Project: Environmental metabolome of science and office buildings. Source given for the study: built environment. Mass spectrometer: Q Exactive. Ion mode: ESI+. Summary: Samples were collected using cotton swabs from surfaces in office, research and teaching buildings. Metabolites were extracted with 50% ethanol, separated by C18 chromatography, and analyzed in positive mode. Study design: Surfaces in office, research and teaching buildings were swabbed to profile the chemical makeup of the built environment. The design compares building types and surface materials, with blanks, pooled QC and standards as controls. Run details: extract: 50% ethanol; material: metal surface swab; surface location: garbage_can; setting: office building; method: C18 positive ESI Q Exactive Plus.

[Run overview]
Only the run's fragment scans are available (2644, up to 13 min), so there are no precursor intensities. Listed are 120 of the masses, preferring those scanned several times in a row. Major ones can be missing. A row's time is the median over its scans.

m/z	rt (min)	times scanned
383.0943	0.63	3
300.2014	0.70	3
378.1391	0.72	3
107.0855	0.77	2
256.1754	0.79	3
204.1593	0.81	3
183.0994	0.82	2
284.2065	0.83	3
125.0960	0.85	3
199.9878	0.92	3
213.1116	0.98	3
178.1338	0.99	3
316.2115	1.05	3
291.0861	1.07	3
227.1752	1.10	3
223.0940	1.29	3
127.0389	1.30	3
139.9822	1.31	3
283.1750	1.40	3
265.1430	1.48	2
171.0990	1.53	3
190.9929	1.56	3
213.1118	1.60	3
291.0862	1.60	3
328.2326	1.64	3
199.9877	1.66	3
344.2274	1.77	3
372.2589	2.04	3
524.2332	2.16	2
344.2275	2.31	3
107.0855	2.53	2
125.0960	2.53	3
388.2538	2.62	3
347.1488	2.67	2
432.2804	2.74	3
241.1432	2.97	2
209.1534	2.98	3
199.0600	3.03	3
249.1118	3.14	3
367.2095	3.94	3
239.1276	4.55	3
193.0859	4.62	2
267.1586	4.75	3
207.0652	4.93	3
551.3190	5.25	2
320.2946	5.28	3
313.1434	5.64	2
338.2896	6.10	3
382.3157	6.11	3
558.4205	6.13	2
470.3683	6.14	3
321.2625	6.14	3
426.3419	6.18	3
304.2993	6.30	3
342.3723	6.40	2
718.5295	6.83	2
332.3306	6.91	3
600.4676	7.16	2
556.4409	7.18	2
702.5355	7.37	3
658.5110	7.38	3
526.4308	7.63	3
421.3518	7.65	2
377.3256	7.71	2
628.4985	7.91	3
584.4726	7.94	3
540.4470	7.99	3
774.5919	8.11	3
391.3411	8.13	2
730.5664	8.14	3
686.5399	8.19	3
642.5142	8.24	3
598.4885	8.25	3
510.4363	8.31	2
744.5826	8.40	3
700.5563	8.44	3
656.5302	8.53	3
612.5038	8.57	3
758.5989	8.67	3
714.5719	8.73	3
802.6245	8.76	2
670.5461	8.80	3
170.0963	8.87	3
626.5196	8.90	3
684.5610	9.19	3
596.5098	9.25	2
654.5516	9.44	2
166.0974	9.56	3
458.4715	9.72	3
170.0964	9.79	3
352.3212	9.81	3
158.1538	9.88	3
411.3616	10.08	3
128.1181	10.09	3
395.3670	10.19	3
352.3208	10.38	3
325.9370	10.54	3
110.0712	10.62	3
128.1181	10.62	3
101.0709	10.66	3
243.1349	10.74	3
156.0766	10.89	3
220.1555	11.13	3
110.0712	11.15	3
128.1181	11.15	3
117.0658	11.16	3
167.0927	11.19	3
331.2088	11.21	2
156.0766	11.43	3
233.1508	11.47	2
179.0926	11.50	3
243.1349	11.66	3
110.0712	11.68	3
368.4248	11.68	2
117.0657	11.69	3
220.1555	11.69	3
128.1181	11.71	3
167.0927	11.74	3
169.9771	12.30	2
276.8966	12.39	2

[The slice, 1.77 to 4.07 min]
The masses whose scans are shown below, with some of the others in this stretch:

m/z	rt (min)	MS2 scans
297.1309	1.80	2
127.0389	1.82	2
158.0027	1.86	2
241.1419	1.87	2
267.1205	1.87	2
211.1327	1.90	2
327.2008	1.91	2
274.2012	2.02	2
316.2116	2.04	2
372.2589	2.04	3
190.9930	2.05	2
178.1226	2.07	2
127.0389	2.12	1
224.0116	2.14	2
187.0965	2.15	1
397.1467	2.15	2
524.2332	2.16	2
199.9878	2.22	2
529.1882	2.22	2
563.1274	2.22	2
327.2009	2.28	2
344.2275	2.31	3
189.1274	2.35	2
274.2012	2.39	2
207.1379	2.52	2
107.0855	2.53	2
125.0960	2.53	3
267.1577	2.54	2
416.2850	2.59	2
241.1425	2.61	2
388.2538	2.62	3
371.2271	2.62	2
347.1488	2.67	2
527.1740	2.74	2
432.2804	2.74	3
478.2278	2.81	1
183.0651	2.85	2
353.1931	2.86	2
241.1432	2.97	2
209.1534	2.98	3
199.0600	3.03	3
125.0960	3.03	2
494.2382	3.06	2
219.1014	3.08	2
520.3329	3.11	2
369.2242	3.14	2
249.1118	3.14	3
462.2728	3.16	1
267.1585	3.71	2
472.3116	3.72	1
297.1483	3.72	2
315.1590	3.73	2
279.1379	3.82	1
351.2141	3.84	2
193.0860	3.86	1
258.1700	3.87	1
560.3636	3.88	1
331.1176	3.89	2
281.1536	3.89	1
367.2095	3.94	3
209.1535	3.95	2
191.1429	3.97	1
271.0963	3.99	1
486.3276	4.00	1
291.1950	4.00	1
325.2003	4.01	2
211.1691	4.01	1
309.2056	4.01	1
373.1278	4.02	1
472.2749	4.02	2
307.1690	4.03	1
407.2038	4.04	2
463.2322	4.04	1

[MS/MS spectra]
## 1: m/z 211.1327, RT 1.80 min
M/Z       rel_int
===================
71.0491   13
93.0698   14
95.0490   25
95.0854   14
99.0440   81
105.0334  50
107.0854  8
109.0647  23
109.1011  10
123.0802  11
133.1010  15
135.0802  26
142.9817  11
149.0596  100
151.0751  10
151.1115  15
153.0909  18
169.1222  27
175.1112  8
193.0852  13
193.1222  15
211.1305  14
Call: Ion formula C12H19O3+; adduct and structure open.
Assigned peaks:
- m/z 71.0491 C4H7O+
- m/z 93.0698 C7H9+
- m/z 95.0490 C6H7O+
- m/z 95.0854 C7H11+
- m/z 99.0440 C5H7O2+
- m/z 105.0334 C7H5O+
- m/z 107.0854 C8H11+
- m/z 109.0647 C7H9O+
- m/z 109.1011 C8H13+
- m/z 123.0802 C8H11O+
- m/z 133.1010 C10H13+
- m/z 135.0802 C9H11O+
- m/z 149.0596 C9H9O2+
- m/z 151.0751 C9H11O2+
- m/z 151.1115 C10H15O+
- m/z 153.0909 C9H13O2+
- m/z 169.1222 C10H17O2+
- m/z 175.1112 C12H15O+
- m/z 193.1222 C12H17O2+
- m/z 211.1305 C12H19O3+ precursor

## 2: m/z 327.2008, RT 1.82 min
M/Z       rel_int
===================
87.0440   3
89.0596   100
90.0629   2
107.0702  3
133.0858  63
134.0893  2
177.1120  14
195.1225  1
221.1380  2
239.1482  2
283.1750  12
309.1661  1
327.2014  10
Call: Ion formula C14H31O8+; adduct and structure open. Likely class: Organooxygen compounds.
Assigned peaks:
- m/z 89.0596 C4H9O2+
- m/z 133.0858 C6H13O3+
- m/z 177.1120 C8H17O4+
- m/z 283.1750 C12H27O7+
- m/z 327.2014 C14H31O8+ precursor

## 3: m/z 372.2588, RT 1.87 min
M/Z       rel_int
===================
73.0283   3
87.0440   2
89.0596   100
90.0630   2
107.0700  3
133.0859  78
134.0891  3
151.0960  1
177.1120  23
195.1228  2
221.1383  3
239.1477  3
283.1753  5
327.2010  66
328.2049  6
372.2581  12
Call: Likely formula C16H34O8 ([M+NH4]+, ion C16H38NO8+).
Assigned peaks:
- m/z 89.0596 C4H9O2+
- m/z 133.0859 C6H13O3+
- m/z 177.1120 C8H17O4+
- m/z 283.1753 C12H27O7+
- m/z 327.2010 C14H31O8+
- m/z 372.2581 C16H38NO8+ precursor
Chance of each structure for C16H34O8 [M+NH4]+:
- CCOCCOCCOCCOCCOCCOCCOCCO, p=0.20
- none of these, p=0.80

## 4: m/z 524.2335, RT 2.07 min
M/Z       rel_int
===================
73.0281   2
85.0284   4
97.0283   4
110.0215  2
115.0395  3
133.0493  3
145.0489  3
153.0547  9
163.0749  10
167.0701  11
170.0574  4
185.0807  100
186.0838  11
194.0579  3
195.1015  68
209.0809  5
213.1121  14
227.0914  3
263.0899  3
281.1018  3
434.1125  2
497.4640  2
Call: Likely formula C22H34O13 ([M+NH4]+, ion C22H38NO13+). Likely class: Organooxygen compounds.
Assigned peaks:
- m/z 97.0283 C5H5O2+
- m/z 153.0547 C8H9O3+
- m/z 163.0749 C10H11O2+
- m/z 167.0701 C9H11O3+
- m/z 185.0807 C9H13O4+
- m/z 195.1015 C11H15O3+
- m/z 209.0809 C11H13O4+
- m/z 213.1121 C11H17O4+

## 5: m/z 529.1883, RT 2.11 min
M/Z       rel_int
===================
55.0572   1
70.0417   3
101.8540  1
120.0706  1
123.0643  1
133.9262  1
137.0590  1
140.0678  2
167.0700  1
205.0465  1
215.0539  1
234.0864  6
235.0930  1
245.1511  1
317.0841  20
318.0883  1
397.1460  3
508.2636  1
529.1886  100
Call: Appears at about the same time as scan 4, and together they fit one molecule, C22H34O13, as [M+NH4]+ there and [M+Na]+ here. So this ion is probably C22H34NaO13+.
Assigned peaks:
- m/z 167.0700 C9H11O3+
- m/z 205.0465 C9H10NaO4+
- m/z 215.0539 C9H11O6+
- m/z 234.0864 C11H15NaO4+•
- m/z 235.0930 C11H16NaO4+
- m/z 317.0841 C11H18NaO9+
- m/z 397.1460 C17H26NaO9+
- m/z 529.1886 C22H34NaO13+ precursor

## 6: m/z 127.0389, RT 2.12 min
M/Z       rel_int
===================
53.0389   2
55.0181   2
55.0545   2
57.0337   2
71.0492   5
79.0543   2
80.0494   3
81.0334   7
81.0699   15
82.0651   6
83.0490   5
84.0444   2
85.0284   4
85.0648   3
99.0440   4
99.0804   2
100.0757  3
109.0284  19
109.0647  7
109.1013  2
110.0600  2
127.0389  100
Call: Ion formula C6H7O3+; adduct and structure open.
Assigned peaks:
- m/z 53.0389 C4H5+
- m/z 55.0181 C3H3O+
- m/z 55.0545 C4H7+
- m/z 57.0337 C3H5O+
- m/z 71.0492 C4H7O+
- m/z 81.0334 C5H5O+
- m/z 83.0490 C5H7O+
- m/z 85.0284 C4H5O2+
- m/z 99.0440 C5H7O2+
- m/z 109.0284 C6H5O2+
- m/z 127.0389 C6H7O3+ precursor

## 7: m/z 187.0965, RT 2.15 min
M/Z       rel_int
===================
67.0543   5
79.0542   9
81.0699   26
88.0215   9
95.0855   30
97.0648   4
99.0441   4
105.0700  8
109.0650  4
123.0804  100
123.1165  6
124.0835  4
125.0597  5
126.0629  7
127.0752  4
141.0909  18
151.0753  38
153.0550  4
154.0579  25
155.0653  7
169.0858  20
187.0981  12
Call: Ion formula C9H15O4+; adduct and structure open.
Assigned peaks:
- m/z 67.0543 C5H7+
- m/z 79.0542 C6H7+
- m/z 81.0699 C6H9+
- m/z 95.0855 C7H11+
- m/z 97.0648 C6H9O+
- m/z 105.0700 C8H9+
- m/z 123.0804 C8H11O+
- m/z 125.0597 C7H9O2+
- m/z 127.0752 C7H11O2+
- m/z 141.0909 C8H13O2+
- m/z 151.0753 C9H11O2+
- m/z 153.0550 C8H9O3+
- m/z 169.0858 C9H13O3+
- m/z 187.0981 C9H15O4+ precursor

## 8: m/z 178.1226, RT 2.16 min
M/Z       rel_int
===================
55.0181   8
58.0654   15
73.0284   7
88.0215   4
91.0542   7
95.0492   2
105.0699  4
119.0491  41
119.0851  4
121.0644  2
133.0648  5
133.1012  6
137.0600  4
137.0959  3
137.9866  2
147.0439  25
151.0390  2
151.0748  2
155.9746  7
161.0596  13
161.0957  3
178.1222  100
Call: Ion formula C11H16NO+; adduct and structure open.
Assigned peaks:
- m/z 55.0181 C3H3O+
- m/z 58.0654 C3H8N+
- m/z 91.0542 C7H7+
- m/z 95.0492 C6H7O+
- m/z 105.0699 C8H9+
- m/z 119.0491 C8H7O+
- m/z 119.0851 C9H11+
- m/z 121.0644 C8H9O+
- m/z 133.0648 C9H9O+
- m/z 133.1012 C10H13+
- m/z 137.0959 C9H13O+
- m/z 161.0957 C11H13O+
- m/z 178.1222 C11H16NO+ precursor
Chance of each structure for C11H16NO [M]+:
- trimethyl(phenacyl)azanium, C[N+](C)(C)CC(=O)c1ccccc1, p=0.33
- none of these, p=0.67

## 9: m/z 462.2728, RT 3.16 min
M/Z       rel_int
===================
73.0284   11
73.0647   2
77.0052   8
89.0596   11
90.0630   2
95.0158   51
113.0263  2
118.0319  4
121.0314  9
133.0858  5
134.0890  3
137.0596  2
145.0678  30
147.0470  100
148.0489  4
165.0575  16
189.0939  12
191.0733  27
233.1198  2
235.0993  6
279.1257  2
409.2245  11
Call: Small ions: 133.0858 C6H13O3+, 89.0596 C4H9O2+, 73.0284 C3H5O2+. Formula: undetermined. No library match.

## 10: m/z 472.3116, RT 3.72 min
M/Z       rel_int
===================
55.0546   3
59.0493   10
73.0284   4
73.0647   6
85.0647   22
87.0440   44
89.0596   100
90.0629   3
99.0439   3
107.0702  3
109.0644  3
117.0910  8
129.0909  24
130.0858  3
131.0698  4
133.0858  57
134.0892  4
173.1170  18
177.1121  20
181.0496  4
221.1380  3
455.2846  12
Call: Tentatively C=CCOCCOCCOCCOCCOCCOCCOCCOCCOCCO (C21H42O10, [M+NH4]+).
Assigned peaks:
- m/z 59.0493 C3H7O+
- m/z 73.0647 C4H9O+
- m/z 85.0647 C5H9O+
- m/z 87.0440 C4H7O2+
- m/z 89.0596 C4H9O2+
- m/z 117.0910 C6H13O2+
- m/z 129.0909 C7H13O2+
- m/z 131.0698 C6H11O3+
- m/z 133.0858 C6H13O3+
- m/z 173.1170 C9H17O3+
- m/z 177.1121 C8H17O4+
- m/z 455.2846 C21H43O10+
Chance of each structure for C21H42O10 [M+NH4]+:
- C=CCOCCOCCOCCOCCOCCOCCOCCOCCOCCO, p=0.60
- none of these, p=0.40

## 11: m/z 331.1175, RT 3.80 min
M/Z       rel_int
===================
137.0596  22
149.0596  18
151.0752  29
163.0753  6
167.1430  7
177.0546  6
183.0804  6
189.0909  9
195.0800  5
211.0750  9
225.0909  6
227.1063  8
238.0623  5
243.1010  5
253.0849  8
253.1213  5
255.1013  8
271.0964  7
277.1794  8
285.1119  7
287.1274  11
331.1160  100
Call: Likely formula C18H18O6 ([M+H]+, ion C18H19O6+).
Assigned peaks:
- m/z 137.0596 C8H9O2+
- m/z 149.0596 C9H9O2+
- m/z 151.0752 C9H11O2+
- m/z 163.0753 C10H11O2+
- m/z 177.0546 C10H9O3+
- m/z 183.0804 C13H11O+
- m/z 189.0909 C12H13O2+
- m/z 195.0800 C14H11O+
- m/z 211.0750 C14H11O2+
- m/z 225.0909 C15H13O2+
- m/z 227.1063 C15H15O2+
- m/z 238.0623 C15H10O3+•
- m/z 243.1010 C15H15O3+
- m/z 253.0849 C16H13O3+
- m/z 253.1213 C17H17O2+
- m/z 255.1013 C16H15O3+
- m/z 271.0964 C16H15O4+
- m/z 285.1119 C17H17O4+
- m/z 287.1274 C17H19O4+
- m/z 331.1160 C18H19O6+ precursor

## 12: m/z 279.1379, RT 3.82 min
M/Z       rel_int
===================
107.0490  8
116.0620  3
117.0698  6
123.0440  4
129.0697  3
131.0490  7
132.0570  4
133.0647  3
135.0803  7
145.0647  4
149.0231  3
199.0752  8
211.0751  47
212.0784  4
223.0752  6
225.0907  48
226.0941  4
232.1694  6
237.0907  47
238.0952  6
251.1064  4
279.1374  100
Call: Ion formula C19H19O2+; adduct and structure open.
Assigned peaks:
- m/z 107.0490 C7H7O+
- m/z 117.0698 C9H9+
- m/z 123.0440 C7H7O2+
- m/z 129.0697 C10H9+
- m/z 131.0490 C9H7O+
- m/z 133.0647 C9H9O+
- m/z 135.0803 C9H11O+
- m/z 145.0647 C10H9O+
- m/z 199.0752 C13H11O2+
- m/z 211.0751 C14H11O2+
- m/z 223.0752 C15H11O2+
- m/z 225.0907 C15H13O2+
- m/z 237.0907 C16H13O2+
- m/z 251.1064 C17H15O2+
- m/z 279.1374 C19H19O2+ precursor

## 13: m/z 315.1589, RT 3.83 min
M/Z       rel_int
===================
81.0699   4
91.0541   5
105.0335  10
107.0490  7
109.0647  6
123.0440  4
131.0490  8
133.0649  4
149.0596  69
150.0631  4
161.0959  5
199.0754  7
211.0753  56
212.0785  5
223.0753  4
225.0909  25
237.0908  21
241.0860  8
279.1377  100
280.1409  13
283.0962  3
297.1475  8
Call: Ion formula C19H23O4+; adduct and structure open.
Assigned peaks:
- m/z 81.0699 C6H9+
- m/z 91.0541 C7H7+
- m/z 105.0335 C7H5O+
- m/z 107.0490 C7H7O+
- m/z 109.0647 C7H9O+
- m/z 131.0490 C9H7O+
- m/z 149.0596 C9H9O2+
- m/z 161.0959 C11H13O+
- m/z 199.0754 C13H11O2+
- m/z 211.0753 C14H11O2+
- m/z 225.0909 C15H13O2+
- m/z 237.0908 C16H13O2+
- m/z 241.0860 C15H13O3+
- m/z 279.1377 C19H19O2+
- m/z 297.1475 C19H21O3+

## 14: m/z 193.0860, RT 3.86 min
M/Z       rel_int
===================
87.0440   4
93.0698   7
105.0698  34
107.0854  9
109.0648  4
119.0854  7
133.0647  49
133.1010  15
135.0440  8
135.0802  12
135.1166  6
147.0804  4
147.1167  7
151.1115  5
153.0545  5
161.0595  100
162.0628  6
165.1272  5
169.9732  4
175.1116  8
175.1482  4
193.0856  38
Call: Ion formula C11H13O3+; adduct and structure open.
Assigned peaks:
- m/z 93.0698 C7H9+
- m/z 105.0698 C8H9+
- m/z 107.0854 C8H11+
- m/z 109.0648 C7H9O+
- m/z 119.0854 C9H11+
- m/z 133.0647 C9H9O+
- m/z 135.0440 C8H7O2+
- m/z 135.0802 C9H11O+
- m/z 147.0804 C10H11O+
- m/z 153.0545 C8H9O3+
- m/z 161.0595 C10H9O2+
- m/z 193.0856 C11H13O3+ precursor

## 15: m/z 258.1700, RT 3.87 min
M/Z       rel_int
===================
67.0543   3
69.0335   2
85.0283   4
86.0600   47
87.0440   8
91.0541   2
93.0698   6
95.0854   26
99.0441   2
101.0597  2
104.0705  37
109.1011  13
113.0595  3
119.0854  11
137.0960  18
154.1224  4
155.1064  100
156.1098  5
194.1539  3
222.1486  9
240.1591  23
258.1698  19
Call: Likely formula C13H23NO4 ([M+H]+, ion C13H24NO4+).
Assigned peaks:
- m/z 85.0283 C4H5O2+
- m/z 86.0600 C4H8NO+
- m/z 87.0440 C4H7O2+
- m/z 93.0698 C7H9+
- m/z 95.0854 C7H11+
- m/z 104.0705 C4H10NO2+
- m/z 109.1011 C8H13+
- m/z 119.0854 C9H11+
- m/z 137.0960 C9H13O+
- m/z 154.1224 C9H16NO+
- m/z 155.1064 C9H15O2+
- m/z 222.1486 C13H20NO2+
- m/z 240.1591 C13H22NO3+
- m/z 258.1698 C13H24NO4+ precursor

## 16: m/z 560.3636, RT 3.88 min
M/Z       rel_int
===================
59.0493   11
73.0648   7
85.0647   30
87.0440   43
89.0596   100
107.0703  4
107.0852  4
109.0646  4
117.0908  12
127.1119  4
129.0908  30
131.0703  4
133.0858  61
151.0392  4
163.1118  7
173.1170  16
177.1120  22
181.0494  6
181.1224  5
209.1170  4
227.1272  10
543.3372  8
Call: Likely formula C25H50O12 ([M+NH4]+, ion C25H54NO12+). Likely class: Organooxygen compounds.
Assigned peaks:
- m/z 59.0493 C3H7O+
- m/z 73.0648 C4H9O+
- m/z 85.0647 C5H9O+
- m/z 87.0440 C4H7O2+
- m/z 89.0596 C4H9O2+
- m/z 107.0703 C4H11O3+
- m/z 117.0908 C6H13O2+
- m/z 129.0908 C7H13O2+
- m/z 133.0858 C6H13O3+
- m/z 163.1118 C11H15O+
- m/z 173.1170 C9H17O3+
- m/z 177.1120 C8H17O4+
- m/z 181.0494 C9H9O4+
- m/z 181.1224 C11H17O2+
- m/z 227.1272 C12H19O4+
- m/z 543.3372 C25H51O12+
Chance of each structure for C25H50O12 [M+NH4]+:
- C=CCOCCOCCOCCOCCOCCOCCOCCOCCOCCOCCOCCO, p=0.44
- CC(C)(C)OC(=O)CCOCCOCCOCCOCCOCCOCCOCCOCCOCCO, p=0.05
- C=C(C)OCCOCCOCCOCCOCCOCCOCCOCCOCCOCCOCCO (in silico), p=0.03
- none of these, p=0.48

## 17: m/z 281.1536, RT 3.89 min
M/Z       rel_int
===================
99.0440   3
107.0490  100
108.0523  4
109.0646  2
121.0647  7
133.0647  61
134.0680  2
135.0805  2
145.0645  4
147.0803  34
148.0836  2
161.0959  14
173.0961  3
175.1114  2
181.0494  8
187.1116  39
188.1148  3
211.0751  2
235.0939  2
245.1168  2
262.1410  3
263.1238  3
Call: Ion formula C19H21O2+; adduct and structure open.
Assigned peaks:
- m/z 107.0490 C7H7O+
- m/z 121.0647 C8H9O+
- m/z 133.0647 C9H9O+
- m/z 147.0803 C10H11O+
- m/z 161.0959 C11H13O+
- m/z 187.1116 C13H15O+

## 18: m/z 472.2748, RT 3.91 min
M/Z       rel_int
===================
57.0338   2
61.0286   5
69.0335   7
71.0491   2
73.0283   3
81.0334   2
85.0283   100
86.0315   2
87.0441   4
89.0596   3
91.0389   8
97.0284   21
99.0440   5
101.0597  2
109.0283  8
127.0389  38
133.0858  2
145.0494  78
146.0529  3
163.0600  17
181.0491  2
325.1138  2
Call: Likely formula C20H38O11 ([M+NH4]+, ion C20H42NO11+). Likely class: Fatty Acyls.
Assigned peaks:
- m/z 61.0286 C2H5O2+
- m/z 69.0335 C4H5O+
- m/z 85.0283 C4H5O2+
- m/z 91.0389 C3H7O3+
- m/z 97.0284 C5H5O2+
- m/z 99.0440 C5H7O2+
- m/z 109.0283 C6H5O2+
- m/z 127.0389 C6H7O3+
- m/z 145.0494 C6H9O4+
- m/z 163.0600 C6H11O5+
Chance of each structure for C20H38O11 [M+NH4]+:
- CCCCCCCCOC1OC(CO)C(OC2OC(CO)C(O)C(O)C2O)C(O)C1O, p=0.18
- none of these, p=0.82

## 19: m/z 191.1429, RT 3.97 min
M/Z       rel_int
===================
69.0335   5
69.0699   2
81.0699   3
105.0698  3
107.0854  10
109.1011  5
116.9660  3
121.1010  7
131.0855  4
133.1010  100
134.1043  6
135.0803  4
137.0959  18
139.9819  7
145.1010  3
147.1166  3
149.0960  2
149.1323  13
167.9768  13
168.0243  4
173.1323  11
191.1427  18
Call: Ion formula C13H19O+; adduct and structure open.
Assigned peaks:
- m/z 69.0335 C4H5O+
- m/z 107.0854 C8H11+
- m/z 109.1011 C8H13+
- m/z 121.1010 C9H13+
- m/z 131.0855 C10H11+
- m/z 133.1010 C10H13+
- m/z 137.0959 C9H13O+
- m/z 149.1323 C11H17+
- m/z 173.1323 C13H17+
- m/z 191.1427 C13H19O+ precursor
Chance of each structure:
- CC1=CC(=O)CC(C)(C)C1C=CC(C)O as [M+H-H2O]+, p=0.04
- 4-(2,6,6-Trimethylcyclohexa-1,3-dienyl)but-3-en-2-one, CC(=O)C=CC1=C(C)C=CCC1(C)C as [M+H]+, p=0.04
- CC(=O)C=CC1C(C)=CCC(O)C1(C)C as [M+H-H2O]+, p=0.04
- Megastigmatrienone, C=CC=CC1C(C)=CC(=O)CC1(C)C as [M+H]+, p=0.03
- none of these, p=0.85

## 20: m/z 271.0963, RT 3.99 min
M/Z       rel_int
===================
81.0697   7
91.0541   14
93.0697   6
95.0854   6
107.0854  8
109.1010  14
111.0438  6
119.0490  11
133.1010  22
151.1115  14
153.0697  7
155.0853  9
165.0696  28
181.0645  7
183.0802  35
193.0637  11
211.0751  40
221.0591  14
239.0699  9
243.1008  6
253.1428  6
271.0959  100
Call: Ion formula C16H15O4+; adduct and structure open. Likely class: Stilbenes.
Assigned peaks:
- m/z 81.0697 C6H9+
- m/z 91.0541 C7H7+
- m/z 93.0697 C7H9+
- m/z 107.0854 C8H11+
- m/z 111.0438 C6H7O2+
- m/z 119.0490 C8H7O+
- m/z 153.0697 C12H9+
- m/z 155.0853 C12H11+
- m/z 165.0696 C13H9+
- m/z 181.0645 C13H9O+
- m/z 183.0802 C13H11O+
- m/z 193.0637 C14H9O+
- m/z 211.0751 C14H11O2+
- m/z 221.0591 C15H9O2+
- m/z 239.0699 C15H11O3+
- m/z 243.1008 C15H15O3+
- m/z 271.0959 C16H15O4+ precursor

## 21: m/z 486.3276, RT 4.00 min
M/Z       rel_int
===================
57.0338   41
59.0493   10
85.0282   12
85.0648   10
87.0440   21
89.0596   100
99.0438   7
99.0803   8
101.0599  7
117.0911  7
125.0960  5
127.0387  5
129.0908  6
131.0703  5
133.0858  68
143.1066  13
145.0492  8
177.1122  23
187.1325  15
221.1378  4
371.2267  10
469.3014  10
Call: Likely formula C22H44O10 ([M+NH4]+, ion C22H48NO10+). Likely class: Organooxygen compounds.
Assigned peaks:
- m/z 57.0338 C3H5O+
- m/z 59.0493 C3H7O+
- m/z 85.0282 C4H5O2+
- m/z 85.0648 C5H9O+
- m/z 87.0440 C4H7O2+
- m/z 89.0596 C4H9O2+
- m/z 99.0438 C5H7O2+
- m/z 99.0803 C6H11O+
- m/z 101.0599 C5H9O2+
- m/z 117.0911 C6H13O2+
- m/z 125.0960 C8H13O+
- m/z 127.0387 C6H7O3+
- m/z 129.0908 C7H13O2+
- m/z 131.0703 C6H11O3+
- m/z 133.0858 C6H13O3+
- m/z 143.1066 C8H15O2+
- m/z 145.0492 C6H9O4+
- m/z 177.1122 C8H17O4+
- m/z 187.1325 C10H19O3+
- m/z 221.1378 C10H21O5+
- m/z 371.2267 C16H35O9+
- m/z 469.3014 C22H45O10+

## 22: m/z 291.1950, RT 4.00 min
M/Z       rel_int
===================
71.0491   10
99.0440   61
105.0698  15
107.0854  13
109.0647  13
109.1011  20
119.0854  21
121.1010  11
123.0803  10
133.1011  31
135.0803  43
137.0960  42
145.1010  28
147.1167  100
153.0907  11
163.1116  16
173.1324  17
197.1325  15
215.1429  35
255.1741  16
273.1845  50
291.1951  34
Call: Ion formula C18H27O3+; adduct and structure open.
Assigned peaks:
- m/z 71.0491 C4H7O+
- m/z 99.0440 C5H7O2+
- m/z 105.0698 C8H9+
- m/z 107.0854 C8H11+
- m/z 109.0647 C7H9O+
- m/z 109.1011 C8H13+
- m/z 119.0854 C9H11+
- m/z 121.1010 C9H13+
- m/z 123.0803 C8H11O+
- m/z 133.1011 C10H13+
- m/z 135.0803 C9H11O+
- m/z 137.0960 C9H13O+
- m/z 145.1010 C11H13+
- m/z 147.1167 C11H15+
- m/z 153.0907 C9H13O2+
- m/z 163.1116 C11H15O+
- m/z 173.1324 C13H17+
- m/z 197.1325 C15H17+
- m/z 215.1429 C15H19O+
- m/z 255.1741 C18H23O+
- m/z 273.1845 C18H25O2+
- m/z 291.1951 C18H27O3+ precursor

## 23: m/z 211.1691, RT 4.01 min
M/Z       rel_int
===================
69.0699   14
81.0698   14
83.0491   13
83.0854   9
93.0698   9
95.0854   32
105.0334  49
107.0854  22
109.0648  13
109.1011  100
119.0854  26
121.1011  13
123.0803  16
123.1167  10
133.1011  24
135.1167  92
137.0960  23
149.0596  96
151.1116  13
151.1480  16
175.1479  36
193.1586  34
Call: Likely formula C13H22O2 ([M+H]+, ion C13H23O2+).
Assigned peaks:
- m/z 69.0699 C5H9+
- m/z 81.0698 C6H9+
- m/z 83.0491 C5H7O+
- m/z 83.0854 C6H11+
- m/z 93.0698 C7H9+
- m/z 95.0854 C7H11+
- m/z 107.0854 C8H11+
- m/z 109.0648 C7H9O+
- m/z 109.1011 C8H13+
- m/z 121.1011 C9H13+
- m/z 123.0803 C8H11O+
- m/z 123.1167 C9H15+
- m/z 133.1011 C10H13+
- m/z 135.1167 C10H15+
- m/z 137.0960 C9H13O+
- m/z 151.1116 C10H15O+
- m/z 151.1480 C11H19+
- m/z 175.1479 C13H19+
- m/z 193.1586 C13H21O+

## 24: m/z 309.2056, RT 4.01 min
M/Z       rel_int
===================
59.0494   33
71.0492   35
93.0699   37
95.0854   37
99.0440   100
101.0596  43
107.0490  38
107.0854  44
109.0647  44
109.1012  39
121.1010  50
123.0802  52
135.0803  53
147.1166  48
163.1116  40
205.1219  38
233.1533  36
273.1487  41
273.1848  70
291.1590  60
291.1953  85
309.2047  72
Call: Ion formula C18H29O4+; adduct and structure open.
Assigned peaks:
- m/z 59.0494 C3H7O+
- m/z 71.0492 C4H7O+
- m/z 93.0699 C7H9+
- m/z 95.0854 C7H11+
- m/z 99.0440 C5H7O2+
- m/z 101.0596 C5H9O2+
- m/z 107.0490 C7H7O+
- m/z 107.0854 C8H11+
- m/z 109.0647 C7H9O+
- m/z 109.1012 C8H13+
- m/z 121.1010 C9H13+
- m/z 123.0802 C8H11O+
- m/z 135.0803 C9H11O+
- m/z 147.1166 C11H15+
- m/z 163.1116 C11H15O+
- m/z 205.1219 C13H17O2+
- m/z 233.1533 C15H21O2+
- m/z 273.1848 C18H25O2+
- m/z 291.1953 C18H27O3+
- m/z 309.2047 C18H29O4+ precursor

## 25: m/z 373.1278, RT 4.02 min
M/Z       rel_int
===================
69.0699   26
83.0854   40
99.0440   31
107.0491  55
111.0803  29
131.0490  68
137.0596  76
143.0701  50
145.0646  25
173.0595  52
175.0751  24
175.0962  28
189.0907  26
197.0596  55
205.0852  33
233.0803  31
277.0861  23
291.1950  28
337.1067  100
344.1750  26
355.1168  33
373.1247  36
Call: Tentative composition C20H21O7+.
Assigned peaks:
- m/z 69.0699 C5H9+
- m/z 83.0854 C6H11+
- m/z 99.0440 C5H7O2+
- m/z 107.0491 C7H7O+
- m/z 111.0803 C7H11O+
- m/z 131.0490 C9H7O+
- m/z 137.0596 C8H9O2+
- m/z 143.0701 C7H11O3+
- m/z 145.0646 C10H9O+
- m/z 173.0595 C11H9O2+
- m/z 175.0751 C11H11O2+
- m/z 175.0962 C8H15O4+
- m/z 189.0907 C12H13O2+
- m/z 197.0596 C13H9O2+
- m/z 205.0852 C12H13O3+
- m/z 233.0803 C13H13O4+
- m/z 277.0861 C18H13O3+
- m/z 337.1067 C20H17O5+
- m/z 355.1168 C20H19O6+
- m/z 373.1247 C20H21O7+ precursor

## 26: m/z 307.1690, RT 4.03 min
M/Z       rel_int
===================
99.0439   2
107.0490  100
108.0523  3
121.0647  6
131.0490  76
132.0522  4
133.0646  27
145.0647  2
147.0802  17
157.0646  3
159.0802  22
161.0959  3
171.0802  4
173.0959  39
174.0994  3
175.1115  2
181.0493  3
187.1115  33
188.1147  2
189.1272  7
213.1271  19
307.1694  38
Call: Ion formula C21H23O2+; adduct and structure open.
Assigned peaks:
- m/z 107.0490 C7H7O+
- m/z 121.0647 C8H9O+
- m/z 131.0490 C9H7O+
- m/z 133.0646 C9H9O+
- m/z 147.0802 C10H11O+
- m/z 159.0802 C11H11O+
- m/z 173.0959 C12H13O+
- m/z 187.1115 C13H15O+
- m/z 189.1272 C13H17O+
- m/z 213.1271 C15H17O+
- m/z 307.1694 C21H23O2+ precursor

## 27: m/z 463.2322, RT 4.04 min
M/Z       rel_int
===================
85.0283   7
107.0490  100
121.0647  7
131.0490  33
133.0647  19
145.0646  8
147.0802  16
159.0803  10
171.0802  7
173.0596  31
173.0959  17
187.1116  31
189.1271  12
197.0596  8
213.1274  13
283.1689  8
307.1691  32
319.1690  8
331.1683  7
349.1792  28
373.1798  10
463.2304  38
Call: C25H34O8, [M+H]+: 2-[1,7-bis(4-hydroxyphenyl)heptan-3-yloxy]-6-(hydroxymethyl)oxane-3,4,5-triol or an isomer (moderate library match). OCC1OC(OC(CCCCc2ccc(O)cc2)CCc2ccc(O)cc2)C(O)C(O)C1O. Compound class: Diarylheptanoids.
Assigned peaks:
- m/z 85.0283 C4H5O2+
- m/z 107.0490 C7H7O+
- m/z 121.0647 C8H9O+
- m/z 131.0490 C9H7O+
- m/z 133.0647 C9H9O+
- m/z 145.0646 C10H9O+
- m/z 147.0802 C10H11O+
- m/z 159.0803 C11H11O+
- m/z 171.0802 C12H11O+
- m/z 173.0596 C11H9O2+
- m/z 173.0959 C12H13O+
- m/z 187.1116 C13H15O+
- m/z 189.1271 C13H17O+
- m/z 197.0596 C13H9O2+
- m/z 213.1274 C15H17O+
- m/z 283.1689 C19H23O2+
- m/z 319.1690 C22H23O2+
- m/z 349.1792 C23H25O3+
- m/z 373.1798 C25H25O3+
- m/z 463.2304 C25H35O8+ precursor

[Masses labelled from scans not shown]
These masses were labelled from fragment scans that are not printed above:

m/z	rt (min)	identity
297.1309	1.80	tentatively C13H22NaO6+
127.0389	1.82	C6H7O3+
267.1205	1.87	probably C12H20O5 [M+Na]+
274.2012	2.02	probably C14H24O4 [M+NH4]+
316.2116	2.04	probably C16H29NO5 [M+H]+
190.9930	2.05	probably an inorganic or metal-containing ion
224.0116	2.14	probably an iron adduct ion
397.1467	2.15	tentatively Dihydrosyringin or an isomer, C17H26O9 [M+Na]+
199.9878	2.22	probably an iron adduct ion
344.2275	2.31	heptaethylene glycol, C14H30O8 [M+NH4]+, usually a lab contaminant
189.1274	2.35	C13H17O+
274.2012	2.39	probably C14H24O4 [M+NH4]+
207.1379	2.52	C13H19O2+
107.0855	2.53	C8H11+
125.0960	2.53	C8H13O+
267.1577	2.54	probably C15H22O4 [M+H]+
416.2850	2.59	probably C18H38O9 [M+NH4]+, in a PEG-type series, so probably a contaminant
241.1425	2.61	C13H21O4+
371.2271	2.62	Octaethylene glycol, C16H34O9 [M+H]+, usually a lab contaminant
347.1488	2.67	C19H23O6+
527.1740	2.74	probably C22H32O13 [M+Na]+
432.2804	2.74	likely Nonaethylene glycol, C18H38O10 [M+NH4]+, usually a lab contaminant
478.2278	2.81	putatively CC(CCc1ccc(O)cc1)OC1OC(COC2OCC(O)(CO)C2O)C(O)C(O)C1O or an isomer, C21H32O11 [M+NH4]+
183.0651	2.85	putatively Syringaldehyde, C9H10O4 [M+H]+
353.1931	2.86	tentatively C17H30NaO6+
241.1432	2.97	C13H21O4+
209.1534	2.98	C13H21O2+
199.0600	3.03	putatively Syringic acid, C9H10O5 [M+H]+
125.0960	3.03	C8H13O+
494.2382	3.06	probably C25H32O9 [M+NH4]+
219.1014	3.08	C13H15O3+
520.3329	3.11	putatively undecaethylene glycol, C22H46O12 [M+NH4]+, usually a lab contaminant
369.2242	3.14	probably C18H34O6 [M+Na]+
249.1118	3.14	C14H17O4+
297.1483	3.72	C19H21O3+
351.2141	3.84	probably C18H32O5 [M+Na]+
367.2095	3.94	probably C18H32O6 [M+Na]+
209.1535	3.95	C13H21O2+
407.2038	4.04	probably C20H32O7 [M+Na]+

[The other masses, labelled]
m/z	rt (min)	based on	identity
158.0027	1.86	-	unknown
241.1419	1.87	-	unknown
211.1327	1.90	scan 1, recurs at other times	C12H19O3+ (perhaps background, or a peak's tail)
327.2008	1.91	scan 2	C14H31O8+
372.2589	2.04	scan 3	probably C16H34O8 [M+NH4]+, in a PEG-type series, so probably a contaminant
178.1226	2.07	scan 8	C11H16NO+
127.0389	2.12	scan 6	C6H7O3+
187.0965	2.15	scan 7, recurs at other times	C9H15O4+ (perhaps background, or a peak's tail)
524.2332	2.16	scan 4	probably C22H34O13 [M+NH4]+
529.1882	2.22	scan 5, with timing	probably [M+Na]+ of the molecule that gives 524.2332 (C22H34O13)
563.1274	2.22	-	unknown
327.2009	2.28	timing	probably [M+H]+ of the molecule that gives 344.2275 (heptaethylene glycol), usually a lab contaminant
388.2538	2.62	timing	probably [M+NH4]+ of the molecule that gives 371.2271 (Octaethylene glycol), usually a lab contaminant
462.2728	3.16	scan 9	unknown
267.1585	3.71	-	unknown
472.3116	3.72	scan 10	tentatively C=CCOCCOCCOCCOCCOCCOCCOCCOCCOCCO, C21H42O10 [M+NH4]+, usually a lab contaminant
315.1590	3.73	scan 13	C19H23O4+
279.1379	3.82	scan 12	C19H19O2+
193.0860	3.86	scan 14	C11H13O3+
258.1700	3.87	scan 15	probably C13H23NO4 [M+H]+
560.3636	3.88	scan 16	probably C25H50O12 [M+NH4]+, in a PEG-type series, so probably a contaminant
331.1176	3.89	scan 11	probably C18H18O6 [M+H]+
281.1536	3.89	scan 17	C19H21O2+
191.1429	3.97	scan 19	C13H19O+
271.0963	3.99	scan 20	C16H15O4+
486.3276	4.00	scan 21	probably C22H44O10 [M+NH4]+
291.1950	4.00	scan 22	C18H27O3+
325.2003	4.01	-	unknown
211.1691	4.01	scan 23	probably C13H22O2 [M+H]+
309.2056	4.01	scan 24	C18H29O4+
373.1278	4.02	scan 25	tentatively C20H21O7+
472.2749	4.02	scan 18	probably C20H38O11 [M+NH4]+
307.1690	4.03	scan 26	C21H23O2+
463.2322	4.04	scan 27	tentatively 2-[1,7-bis(4-hydroxyphenyl)heptan-3-yloxy]-6-(hydroxymethyl)oxane-3,4,5-triol or an isomer, C25H34O8 [M+H]+

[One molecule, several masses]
- At 2.16 min, 2 masses probably come from one molecule, C22H34O13: 524.2332 [M+NH4]+ and 529.1882 [M+Na]+.
- At 2.31 min, 2 masses probably come from one molecule, heptaethylene glycol (C14H30O8), usually a lab contaminant: 344.2275 [M+NH4]+ and 327.2009 [M+H]+.
- At 2.62 min, 2 masses probably come from one molecule, Octaethylene glycol (C16H34O9), usually a lab contaminant: 371.2271 [M+H]+ and 388.2538 [M+NH4]+.